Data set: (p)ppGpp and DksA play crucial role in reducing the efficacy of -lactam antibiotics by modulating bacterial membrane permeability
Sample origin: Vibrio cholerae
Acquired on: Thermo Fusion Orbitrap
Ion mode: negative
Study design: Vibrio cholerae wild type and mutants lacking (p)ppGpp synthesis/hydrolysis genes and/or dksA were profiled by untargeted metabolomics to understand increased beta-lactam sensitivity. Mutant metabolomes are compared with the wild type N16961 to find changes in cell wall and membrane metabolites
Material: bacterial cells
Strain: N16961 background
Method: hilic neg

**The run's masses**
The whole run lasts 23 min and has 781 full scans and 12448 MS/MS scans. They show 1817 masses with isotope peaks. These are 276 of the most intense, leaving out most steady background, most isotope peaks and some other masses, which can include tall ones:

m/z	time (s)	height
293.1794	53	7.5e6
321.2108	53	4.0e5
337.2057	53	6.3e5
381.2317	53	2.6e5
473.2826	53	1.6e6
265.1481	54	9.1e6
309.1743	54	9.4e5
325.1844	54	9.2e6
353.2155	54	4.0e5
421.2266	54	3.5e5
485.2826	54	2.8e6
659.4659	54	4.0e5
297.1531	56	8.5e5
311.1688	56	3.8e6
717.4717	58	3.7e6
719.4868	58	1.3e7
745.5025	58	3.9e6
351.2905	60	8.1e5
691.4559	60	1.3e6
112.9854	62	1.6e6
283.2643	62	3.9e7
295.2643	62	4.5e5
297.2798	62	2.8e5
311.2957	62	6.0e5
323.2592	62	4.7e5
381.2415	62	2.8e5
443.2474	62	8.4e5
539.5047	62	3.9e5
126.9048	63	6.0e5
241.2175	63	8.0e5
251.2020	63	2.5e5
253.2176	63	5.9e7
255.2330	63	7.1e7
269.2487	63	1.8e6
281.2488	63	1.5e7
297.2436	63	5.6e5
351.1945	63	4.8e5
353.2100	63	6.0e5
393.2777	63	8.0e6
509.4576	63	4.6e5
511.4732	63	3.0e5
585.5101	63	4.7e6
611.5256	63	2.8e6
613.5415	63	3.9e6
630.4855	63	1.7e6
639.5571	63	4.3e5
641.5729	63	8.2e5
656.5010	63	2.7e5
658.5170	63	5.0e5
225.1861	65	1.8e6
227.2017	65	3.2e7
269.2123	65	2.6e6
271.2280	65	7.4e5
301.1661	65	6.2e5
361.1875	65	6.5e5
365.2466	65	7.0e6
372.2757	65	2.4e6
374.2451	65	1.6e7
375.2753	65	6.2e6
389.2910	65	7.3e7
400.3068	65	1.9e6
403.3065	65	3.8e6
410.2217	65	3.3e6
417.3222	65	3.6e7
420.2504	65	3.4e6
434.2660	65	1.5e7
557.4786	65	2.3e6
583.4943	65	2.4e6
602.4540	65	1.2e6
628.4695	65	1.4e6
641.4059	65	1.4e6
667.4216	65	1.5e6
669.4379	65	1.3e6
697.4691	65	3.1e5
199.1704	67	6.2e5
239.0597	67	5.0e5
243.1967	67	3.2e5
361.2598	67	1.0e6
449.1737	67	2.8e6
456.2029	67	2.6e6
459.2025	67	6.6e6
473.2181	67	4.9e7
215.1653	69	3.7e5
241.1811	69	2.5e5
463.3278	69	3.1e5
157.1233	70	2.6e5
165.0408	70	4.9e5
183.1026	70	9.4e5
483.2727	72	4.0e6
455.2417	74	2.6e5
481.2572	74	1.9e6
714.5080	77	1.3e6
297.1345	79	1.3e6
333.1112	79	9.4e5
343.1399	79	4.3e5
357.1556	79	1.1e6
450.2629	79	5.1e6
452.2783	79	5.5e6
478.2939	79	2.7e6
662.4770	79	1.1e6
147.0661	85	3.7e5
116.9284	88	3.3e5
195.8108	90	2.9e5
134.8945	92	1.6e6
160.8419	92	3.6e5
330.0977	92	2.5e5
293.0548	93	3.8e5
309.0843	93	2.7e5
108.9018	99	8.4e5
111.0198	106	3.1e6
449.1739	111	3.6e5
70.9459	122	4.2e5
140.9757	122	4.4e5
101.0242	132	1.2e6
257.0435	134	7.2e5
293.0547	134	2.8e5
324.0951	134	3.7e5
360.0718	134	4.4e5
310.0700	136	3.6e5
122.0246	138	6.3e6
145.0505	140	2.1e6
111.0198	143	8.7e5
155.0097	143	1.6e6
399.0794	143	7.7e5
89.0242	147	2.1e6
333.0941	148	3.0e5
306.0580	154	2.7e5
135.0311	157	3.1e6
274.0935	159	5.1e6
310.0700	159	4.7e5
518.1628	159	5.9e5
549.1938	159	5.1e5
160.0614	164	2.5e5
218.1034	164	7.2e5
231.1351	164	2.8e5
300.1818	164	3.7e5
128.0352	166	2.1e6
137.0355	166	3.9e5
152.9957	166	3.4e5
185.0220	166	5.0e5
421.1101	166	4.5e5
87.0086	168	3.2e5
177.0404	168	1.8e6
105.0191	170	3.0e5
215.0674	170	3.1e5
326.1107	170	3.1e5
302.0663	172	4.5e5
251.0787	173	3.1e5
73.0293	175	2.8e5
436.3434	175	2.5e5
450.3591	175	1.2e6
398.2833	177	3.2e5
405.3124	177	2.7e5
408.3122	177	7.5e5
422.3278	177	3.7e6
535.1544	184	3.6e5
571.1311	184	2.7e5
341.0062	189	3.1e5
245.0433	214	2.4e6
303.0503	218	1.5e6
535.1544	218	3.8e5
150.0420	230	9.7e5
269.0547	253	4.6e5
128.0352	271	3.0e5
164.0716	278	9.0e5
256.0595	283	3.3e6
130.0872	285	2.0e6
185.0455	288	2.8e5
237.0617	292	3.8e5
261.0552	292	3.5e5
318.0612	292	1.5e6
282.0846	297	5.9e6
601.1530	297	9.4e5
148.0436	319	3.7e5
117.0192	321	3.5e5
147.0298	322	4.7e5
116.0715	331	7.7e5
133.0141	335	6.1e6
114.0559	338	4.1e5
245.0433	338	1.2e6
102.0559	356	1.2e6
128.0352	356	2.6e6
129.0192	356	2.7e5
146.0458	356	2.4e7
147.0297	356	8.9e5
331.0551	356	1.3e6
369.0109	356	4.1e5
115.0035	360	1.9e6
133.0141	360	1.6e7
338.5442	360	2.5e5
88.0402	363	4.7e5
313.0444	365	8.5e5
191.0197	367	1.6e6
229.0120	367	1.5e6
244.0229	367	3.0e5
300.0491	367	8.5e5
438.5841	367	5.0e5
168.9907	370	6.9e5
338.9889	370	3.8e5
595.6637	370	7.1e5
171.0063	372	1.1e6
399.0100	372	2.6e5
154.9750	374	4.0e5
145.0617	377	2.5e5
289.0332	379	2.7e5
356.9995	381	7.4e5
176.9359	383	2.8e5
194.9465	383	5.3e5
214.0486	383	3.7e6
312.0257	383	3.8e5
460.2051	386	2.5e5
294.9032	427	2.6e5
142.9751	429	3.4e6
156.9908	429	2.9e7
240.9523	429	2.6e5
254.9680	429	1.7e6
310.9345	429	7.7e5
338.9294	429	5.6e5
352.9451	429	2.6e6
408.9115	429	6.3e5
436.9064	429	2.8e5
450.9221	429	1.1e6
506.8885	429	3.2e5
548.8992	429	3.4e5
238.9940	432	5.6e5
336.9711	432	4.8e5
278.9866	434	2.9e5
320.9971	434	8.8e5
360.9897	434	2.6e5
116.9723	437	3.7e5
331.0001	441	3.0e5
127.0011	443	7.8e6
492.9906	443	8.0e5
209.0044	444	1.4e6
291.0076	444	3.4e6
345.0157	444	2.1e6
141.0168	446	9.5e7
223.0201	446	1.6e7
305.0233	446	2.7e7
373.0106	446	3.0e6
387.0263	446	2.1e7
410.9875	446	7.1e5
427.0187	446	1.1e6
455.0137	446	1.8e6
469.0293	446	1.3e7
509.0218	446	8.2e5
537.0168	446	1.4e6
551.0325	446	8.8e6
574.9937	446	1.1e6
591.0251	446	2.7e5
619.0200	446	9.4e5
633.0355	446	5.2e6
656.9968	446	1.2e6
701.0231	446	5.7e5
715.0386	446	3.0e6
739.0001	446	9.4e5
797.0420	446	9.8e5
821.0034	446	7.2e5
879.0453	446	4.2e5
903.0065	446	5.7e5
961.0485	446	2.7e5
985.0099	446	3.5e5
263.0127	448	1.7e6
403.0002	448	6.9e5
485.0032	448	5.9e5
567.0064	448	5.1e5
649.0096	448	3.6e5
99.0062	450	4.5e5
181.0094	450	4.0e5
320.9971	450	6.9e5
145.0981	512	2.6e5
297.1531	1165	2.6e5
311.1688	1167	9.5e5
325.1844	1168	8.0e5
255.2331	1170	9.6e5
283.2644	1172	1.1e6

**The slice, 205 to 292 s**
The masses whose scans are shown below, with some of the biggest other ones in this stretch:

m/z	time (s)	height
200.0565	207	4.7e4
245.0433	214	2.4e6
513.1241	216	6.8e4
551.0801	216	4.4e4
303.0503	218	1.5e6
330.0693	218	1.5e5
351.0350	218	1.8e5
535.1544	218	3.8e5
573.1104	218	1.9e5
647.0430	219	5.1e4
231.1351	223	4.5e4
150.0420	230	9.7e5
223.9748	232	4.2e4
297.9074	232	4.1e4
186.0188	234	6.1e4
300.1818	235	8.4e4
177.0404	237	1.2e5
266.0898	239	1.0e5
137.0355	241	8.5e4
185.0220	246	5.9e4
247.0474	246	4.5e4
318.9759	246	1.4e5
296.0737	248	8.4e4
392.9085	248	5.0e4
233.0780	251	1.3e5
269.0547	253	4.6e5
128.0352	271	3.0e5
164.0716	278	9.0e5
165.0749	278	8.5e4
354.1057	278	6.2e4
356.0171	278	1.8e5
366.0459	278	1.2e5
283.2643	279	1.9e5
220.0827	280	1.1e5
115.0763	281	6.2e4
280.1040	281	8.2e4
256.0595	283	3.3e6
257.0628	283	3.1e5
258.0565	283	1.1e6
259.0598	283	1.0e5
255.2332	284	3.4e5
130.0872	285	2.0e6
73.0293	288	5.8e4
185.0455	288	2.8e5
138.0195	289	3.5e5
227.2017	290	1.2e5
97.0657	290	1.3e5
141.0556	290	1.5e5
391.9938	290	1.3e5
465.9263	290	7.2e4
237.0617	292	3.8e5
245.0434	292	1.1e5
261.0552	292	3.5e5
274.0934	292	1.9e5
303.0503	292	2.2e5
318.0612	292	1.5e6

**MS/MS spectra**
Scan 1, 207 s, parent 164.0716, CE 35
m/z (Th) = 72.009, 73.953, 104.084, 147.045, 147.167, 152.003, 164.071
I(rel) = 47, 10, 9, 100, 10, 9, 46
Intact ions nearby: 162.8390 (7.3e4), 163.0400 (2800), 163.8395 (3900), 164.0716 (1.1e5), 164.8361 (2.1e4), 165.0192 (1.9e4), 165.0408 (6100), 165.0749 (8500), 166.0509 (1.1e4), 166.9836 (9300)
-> Fragment formulas: 147.045 C9H7O2-, 72.009 C2H2NO2-. Ion C9H10NO2-, likely [M-H]- of C9H11NO2; structure open.
Structure candidates for C9H11NO2 [M-H]-, most likely first: Phenylalanine, NC(Cc1ccccc1)C(=O)O, p=0.45 | none of these, p=0.55

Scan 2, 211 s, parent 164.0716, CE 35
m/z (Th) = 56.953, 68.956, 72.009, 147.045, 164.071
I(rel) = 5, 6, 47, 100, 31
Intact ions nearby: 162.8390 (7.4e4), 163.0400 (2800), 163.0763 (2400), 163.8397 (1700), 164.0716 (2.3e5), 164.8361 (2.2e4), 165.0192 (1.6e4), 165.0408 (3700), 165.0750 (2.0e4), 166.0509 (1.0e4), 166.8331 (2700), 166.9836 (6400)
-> Ion C9H10NO2-, likely [M-H]- of C9H11NO2; structure open.
Structure candidates for C9H11NO2 [M-H]-, most likely first: Phenylalanine, NC(Cc1ccccc1)C(=O)O, p=0.32 | none of these, p=0.68

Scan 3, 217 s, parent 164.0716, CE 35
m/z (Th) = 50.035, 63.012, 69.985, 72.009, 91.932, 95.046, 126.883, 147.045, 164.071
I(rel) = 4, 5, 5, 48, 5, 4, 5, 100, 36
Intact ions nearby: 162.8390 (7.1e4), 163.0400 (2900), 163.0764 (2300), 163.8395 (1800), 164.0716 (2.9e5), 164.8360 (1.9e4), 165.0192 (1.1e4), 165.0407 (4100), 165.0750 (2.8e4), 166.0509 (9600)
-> Neutral losses: NH3 to 147.045. Likely Phenylalanine, NC(Cc1ccccc1)C(=O)O (C9H11NO2, [M-H]-). Class: Carboxylic acids and derivatives.
Structure candidates for C9H11NO2 [M-H]-, most likely first: Phenylalanine, NC(Cc1ccccc1)C(=O)O, p=0.73 | none of these, p=0.27

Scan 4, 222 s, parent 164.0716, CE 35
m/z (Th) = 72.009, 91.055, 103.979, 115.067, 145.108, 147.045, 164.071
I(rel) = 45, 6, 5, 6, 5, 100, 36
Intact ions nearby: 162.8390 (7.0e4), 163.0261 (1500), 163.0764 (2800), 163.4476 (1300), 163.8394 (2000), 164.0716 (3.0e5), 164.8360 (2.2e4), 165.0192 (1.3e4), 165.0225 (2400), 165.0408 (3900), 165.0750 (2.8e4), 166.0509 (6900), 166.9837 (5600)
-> [M-H]- of C9H11NO2: Phenylalanine, NC(Cc1ccccc1)C(=O)O. Class: Carboxylic acids and derivatives.
Structure candidates for C9H11NO2 [M-H]-, most likely first: Phenylalanine, NC(Cc1ccccc1)C(=O)O, p=0.97 | none of these, p=0.03

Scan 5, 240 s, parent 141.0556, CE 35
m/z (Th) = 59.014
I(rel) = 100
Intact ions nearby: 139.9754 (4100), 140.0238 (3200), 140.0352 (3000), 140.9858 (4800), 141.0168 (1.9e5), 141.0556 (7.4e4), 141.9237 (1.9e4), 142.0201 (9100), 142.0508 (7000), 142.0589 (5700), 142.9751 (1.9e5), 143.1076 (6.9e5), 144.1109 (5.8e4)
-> Ion C7H9O3-, likely [M-H]- of C7H10O3; structure open. The spectrum may be mixed.
Structure candidates for C7H10O3 [M-H]-, most likely first: 2-(3-oxocyclopentyl)acetic acid, O=C(O)CC1CCC(=O)C1, p=0.23 | none of these, p=0.77

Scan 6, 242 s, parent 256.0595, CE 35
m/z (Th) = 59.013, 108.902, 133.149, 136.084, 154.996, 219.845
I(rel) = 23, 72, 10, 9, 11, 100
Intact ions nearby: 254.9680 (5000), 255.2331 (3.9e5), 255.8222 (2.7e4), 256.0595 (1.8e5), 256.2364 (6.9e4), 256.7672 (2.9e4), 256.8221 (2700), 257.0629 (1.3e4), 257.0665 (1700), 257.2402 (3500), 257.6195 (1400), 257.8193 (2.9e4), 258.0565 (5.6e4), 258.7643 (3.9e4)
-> Likely inorganic or metal-containing ion.

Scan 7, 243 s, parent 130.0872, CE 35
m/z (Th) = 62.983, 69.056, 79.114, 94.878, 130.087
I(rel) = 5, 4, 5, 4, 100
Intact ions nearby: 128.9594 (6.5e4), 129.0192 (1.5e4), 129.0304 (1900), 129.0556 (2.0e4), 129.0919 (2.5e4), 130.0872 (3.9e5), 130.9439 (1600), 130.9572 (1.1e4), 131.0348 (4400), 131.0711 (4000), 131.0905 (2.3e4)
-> Ion formula C6H12NO2-; adduct and structure open. A better scan would help confirm this.

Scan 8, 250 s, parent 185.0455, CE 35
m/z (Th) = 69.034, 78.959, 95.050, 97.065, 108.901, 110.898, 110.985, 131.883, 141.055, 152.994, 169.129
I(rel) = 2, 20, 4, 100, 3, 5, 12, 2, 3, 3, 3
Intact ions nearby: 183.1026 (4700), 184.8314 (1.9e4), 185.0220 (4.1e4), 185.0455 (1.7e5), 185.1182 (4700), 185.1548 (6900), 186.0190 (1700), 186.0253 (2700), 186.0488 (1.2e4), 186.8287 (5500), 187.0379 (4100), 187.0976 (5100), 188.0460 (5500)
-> Ion C8H9O5-, likely [M-H]- of C8H10O5; structure open. A better scan would help confirm this.

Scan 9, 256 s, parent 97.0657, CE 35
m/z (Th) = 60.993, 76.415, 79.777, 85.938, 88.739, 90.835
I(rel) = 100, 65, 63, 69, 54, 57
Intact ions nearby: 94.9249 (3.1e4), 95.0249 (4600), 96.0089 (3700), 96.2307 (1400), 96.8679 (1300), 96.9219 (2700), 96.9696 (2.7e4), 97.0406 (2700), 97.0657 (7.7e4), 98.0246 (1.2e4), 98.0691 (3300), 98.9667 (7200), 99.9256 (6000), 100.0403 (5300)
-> Ion formula probably C6H9O-. May be an in-source fragment. Much of the strong signal is not assigned to this ion.

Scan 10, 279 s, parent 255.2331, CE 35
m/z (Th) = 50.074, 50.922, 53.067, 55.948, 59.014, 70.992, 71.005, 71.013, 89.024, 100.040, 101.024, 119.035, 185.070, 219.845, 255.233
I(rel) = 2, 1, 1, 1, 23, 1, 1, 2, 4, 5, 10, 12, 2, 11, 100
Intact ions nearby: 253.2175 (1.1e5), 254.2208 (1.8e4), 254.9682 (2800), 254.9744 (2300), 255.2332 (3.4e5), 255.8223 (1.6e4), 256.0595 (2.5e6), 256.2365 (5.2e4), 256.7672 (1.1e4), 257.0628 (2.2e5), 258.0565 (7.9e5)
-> Fragments: 71.013 C3H3O2-, 59.014 C2H3O2-. Ion C16H31O2-, likely [M-H]- of C16H32O2; structure open.

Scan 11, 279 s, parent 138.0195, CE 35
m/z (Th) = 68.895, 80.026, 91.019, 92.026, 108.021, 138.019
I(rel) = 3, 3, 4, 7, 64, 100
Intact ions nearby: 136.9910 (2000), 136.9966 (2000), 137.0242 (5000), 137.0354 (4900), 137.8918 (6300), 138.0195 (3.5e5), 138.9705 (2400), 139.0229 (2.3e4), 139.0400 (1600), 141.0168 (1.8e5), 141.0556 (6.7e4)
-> Ion C6H4NO3-, likely [M-H]- of C6H5NO3; structure open.

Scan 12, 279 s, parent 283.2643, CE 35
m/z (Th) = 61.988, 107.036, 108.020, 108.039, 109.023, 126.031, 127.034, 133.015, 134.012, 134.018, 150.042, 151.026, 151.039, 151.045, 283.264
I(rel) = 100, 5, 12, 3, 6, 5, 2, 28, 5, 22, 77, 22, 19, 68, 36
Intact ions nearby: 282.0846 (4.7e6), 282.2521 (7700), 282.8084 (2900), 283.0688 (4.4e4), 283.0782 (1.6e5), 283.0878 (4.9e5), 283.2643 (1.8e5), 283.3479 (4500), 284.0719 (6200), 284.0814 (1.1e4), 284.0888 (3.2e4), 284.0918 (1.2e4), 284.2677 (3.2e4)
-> Ion formula probably C18H35O2-. Much of the strong signal is not assigned to this ion. The spectrum may be mixed.

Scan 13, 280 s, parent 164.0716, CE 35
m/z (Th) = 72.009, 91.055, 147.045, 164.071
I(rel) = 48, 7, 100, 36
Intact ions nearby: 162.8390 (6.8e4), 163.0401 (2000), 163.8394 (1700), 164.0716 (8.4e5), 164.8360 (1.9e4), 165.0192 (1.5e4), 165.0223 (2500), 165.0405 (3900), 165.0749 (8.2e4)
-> [M-H]- of C9H11NO2: Phenylalanine, NC(Cc1ccccc1)C(=O)O. Class: Carboxylic acids and derivatives.
Structure candidates for C9H11NO2 [M-H]-, most likely first: Phenylalanine, NC(Cc1ccccc1)C(=O)O, p=0.97 | none of these, p=0.03

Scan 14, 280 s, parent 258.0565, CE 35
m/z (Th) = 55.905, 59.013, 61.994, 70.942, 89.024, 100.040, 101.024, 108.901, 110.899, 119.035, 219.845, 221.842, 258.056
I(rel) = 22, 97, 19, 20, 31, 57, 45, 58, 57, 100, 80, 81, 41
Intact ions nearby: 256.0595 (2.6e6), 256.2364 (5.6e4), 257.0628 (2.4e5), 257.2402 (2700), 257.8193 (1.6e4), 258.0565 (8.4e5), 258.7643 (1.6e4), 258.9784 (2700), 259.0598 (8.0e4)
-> Ion formula C8H15ClNO6-; adduct and structure open. The selected precursor is its M+2 isotope peak.

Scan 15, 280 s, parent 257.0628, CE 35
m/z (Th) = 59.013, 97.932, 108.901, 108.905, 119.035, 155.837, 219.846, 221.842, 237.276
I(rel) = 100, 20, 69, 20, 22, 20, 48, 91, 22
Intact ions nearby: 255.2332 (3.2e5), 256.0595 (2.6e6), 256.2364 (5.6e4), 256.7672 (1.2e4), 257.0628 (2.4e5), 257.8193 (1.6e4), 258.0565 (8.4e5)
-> Ion formula C8H15ClNO6-; adduct and structure open. The selected precursor is its M+1 isotope peak.

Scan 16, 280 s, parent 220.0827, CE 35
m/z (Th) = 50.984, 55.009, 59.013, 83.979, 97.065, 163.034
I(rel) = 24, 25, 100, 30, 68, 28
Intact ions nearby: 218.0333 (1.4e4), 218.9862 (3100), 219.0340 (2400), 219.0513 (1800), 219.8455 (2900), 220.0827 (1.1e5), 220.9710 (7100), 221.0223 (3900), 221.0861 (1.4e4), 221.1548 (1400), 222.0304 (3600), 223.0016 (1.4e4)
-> Ion C8H14NO6-, likely [M-H]- of C8H15NO6; structure open. A better scan would help confirm this.
Structure candidates for C8H15NO6 [M-H]-, most likely first: N-acetylglucosamine, CC(=O)NC1C(O)OC(CO)C(O)C1O, p=0.24 | N-Acetyl-D-Mannosamine, CC(=O)NC(C=O)C(O)C(O)C(O)CO, p=0.04 | none of these, p=0.72

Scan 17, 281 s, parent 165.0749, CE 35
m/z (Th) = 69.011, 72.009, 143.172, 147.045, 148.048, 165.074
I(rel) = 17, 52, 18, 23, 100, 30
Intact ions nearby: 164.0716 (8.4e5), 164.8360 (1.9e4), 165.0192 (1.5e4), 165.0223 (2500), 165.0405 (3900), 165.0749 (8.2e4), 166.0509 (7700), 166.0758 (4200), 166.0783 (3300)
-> Neutral losses: NH3 to 148.048. Ion formula C9H10NO2-; adduct and structure open. The selected precursor is its M+1 isotope peak.

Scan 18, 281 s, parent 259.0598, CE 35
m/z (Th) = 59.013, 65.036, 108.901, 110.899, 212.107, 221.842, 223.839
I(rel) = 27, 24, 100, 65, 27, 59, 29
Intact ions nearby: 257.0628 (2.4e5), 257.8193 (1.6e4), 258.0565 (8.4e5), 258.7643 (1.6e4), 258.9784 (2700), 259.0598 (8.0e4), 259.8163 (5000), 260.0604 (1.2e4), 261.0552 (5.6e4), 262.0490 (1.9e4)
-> Likely inorganic or metal-containing ion.

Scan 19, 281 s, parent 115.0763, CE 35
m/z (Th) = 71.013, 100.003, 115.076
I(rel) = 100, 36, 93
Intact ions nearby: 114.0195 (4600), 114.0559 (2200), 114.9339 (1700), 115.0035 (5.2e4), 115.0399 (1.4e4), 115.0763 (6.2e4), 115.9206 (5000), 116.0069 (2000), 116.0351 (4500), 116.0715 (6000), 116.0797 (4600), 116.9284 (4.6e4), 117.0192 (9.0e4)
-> Ion C6H11O2-, likely [M-H]- of C6H12O2; structure open. A better scan would help confirm this. The spectrum may be mixed.

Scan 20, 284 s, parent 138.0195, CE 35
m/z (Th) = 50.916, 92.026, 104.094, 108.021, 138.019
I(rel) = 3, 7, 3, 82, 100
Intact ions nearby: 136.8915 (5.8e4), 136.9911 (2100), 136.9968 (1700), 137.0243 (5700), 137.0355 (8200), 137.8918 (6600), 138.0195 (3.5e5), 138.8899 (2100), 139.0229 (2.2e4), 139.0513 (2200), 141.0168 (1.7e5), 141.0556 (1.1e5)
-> Ion C6H4NO3-, likely [M-H]- of C6H5NO3; structure open.

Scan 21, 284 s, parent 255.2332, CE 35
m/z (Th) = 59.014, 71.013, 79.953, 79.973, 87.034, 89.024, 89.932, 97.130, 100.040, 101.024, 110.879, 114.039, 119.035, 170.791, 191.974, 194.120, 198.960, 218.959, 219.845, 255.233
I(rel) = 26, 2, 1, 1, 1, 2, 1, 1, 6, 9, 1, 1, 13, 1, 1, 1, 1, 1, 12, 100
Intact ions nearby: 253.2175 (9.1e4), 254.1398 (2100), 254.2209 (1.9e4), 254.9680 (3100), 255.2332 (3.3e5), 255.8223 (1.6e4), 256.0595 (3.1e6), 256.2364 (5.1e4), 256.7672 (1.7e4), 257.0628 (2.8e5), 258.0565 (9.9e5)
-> Ion C16H31O2-, likely [M-H]- of C16H32O2; structure open.

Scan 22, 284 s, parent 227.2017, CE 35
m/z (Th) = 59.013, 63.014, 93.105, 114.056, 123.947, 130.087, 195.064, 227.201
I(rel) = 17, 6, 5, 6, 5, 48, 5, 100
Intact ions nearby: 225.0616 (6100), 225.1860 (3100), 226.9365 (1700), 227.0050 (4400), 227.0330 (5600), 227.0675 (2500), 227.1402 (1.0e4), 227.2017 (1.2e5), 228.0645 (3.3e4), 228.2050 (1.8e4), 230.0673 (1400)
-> Ion C14H27O2-, likely [M-H]- of C14H28O2; structure open.

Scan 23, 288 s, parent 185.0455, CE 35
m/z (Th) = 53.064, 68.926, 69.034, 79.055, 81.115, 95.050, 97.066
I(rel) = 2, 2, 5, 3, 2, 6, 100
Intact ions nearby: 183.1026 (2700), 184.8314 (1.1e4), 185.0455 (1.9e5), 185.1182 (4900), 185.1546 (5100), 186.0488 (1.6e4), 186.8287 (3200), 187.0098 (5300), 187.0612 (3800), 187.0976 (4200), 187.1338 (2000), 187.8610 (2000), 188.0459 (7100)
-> Fragment formulas: 97.066 C6H9O-, 95.050 C6H7O-, 69.034 C4H5O-. Ion C8H9O5-, likely [M-H]- of C8H10O5; structure open.
Structure candidates for C8H10O5 [M-H]-, most likely first: 3-(2-hydroxy-4-methyl-5-oxo-2H-furan-3-yl)propanoic acid, CC1=C(CCC(=O)O)C(O)OC1=O, p=0.10 | none of these, p=0.90

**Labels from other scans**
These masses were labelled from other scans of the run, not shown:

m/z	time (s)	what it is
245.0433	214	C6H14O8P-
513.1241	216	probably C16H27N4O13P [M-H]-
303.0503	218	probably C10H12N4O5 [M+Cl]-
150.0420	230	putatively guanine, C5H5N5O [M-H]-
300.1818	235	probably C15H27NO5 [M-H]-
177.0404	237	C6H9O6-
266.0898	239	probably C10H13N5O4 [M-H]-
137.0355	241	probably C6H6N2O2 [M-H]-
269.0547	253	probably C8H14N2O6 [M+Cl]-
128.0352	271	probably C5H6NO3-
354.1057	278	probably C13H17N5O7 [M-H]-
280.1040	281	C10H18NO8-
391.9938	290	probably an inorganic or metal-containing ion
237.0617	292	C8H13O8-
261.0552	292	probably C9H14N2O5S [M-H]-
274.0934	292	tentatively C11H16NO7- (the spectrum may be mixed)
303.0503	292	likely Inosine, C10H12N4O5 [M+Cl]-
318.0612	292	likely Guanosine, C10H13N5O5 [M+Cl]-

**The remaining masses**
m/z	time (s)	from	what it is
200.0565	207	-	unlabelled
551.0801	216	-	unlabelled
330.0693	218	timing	probably [M+NO3]- of the molecule that gives 303.0503 (C10H12N4O5)
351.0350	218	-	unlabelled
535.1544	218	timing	probably [2M-H]- of the molecule that gives 303.0503 (C10H12N4O5)
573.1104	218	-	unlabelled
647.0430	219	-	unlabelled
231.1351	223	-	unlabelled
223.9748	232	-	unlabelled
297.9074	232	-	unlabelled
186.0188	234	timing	probably [M+Cl]- of the molecule that gives 150.0420 (putatively guanine)
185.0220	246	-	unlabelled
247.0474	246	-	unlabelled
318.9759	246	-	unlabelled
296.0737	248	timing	probably [M+NO3]- of the molecule that gives 269.0547 (C8H14N2O6)
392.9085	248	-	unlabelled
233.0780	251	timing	probably [M-H]- of the molecule that gives 269.0547 (C8H14N2O6)
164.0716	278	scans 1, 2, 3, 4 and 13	likely Phenylalanine, C9H11NO2 [M-H]-
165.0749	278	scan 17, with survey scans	probably an isotope peak of 164.0716
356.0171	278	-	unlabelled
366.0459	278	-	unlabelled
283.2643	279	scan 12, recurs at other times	tentatively C18H35O2- (the spectrum may be mixed) (perhaps background, or a peak's tail)
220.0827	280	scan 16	probably C8H15NO6 [M-H]-
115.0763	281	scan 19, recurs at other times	probably C6H12O2 [M-H]- (the spectrum may be mixed) (perhaps background, or a peak's tail)
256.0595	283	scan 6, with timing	probably [M+Cl]- of the molecule that gives 220.0827 (C8H15NO6)
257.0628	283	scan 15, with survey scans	probably an isotope peak of 256.0595
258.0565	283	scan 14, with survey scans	probably an isotope peak of 256.0595
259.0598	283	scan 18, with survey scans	probably an isotope peak of 256.0595
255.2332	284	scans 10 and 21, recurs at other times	probably C16H32O2 [M-H]- (perhaps background, or a peak's tail)
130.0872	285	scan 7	probably C6H12NO2-
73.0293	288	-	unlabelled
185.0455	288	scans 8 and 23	probably C8H10O5 [M-H]-
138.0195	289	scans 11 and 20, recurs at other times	probably C6H5NO3 [M-H]- (perhaps background, or a peak's tail)
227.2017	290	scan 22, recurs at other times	probably C14H28O2 [M-H]- (perhaps background, or a peak's tail)
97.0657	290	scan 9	tentatively C6H9O- (the spectrum may be mixed)
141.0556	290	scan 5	probably C7H10O3 [M-H]- (the spectrum may be mixed)
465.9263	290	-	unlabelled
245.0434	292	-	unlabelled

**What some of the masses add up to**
- At 218 s, 3 masses probably come from one molecule, C10H12N4O5: 303.0503 [M+Cl]-, 330.0693 [M+NO3]- and 535.1544 [2M-H]-.
- At 230 s, 2 masses probably come from one molecule, putatively guanine (C5H5N5O): 150.0420 [M-H]- and 186.0188 [M+Cl]-.
- At 253 s, 3 masses probably come from one molecule, C8H14N2O6: 269.0547 [M+Cl]-, 233.0780 [M-H]- and 296.0737 [M+NO3]-.
- At 280 s, 2 masses probably come from one molecule, C8H15NO6: 220.0827 [M-H]- and 256.0595 [M+Cl]-.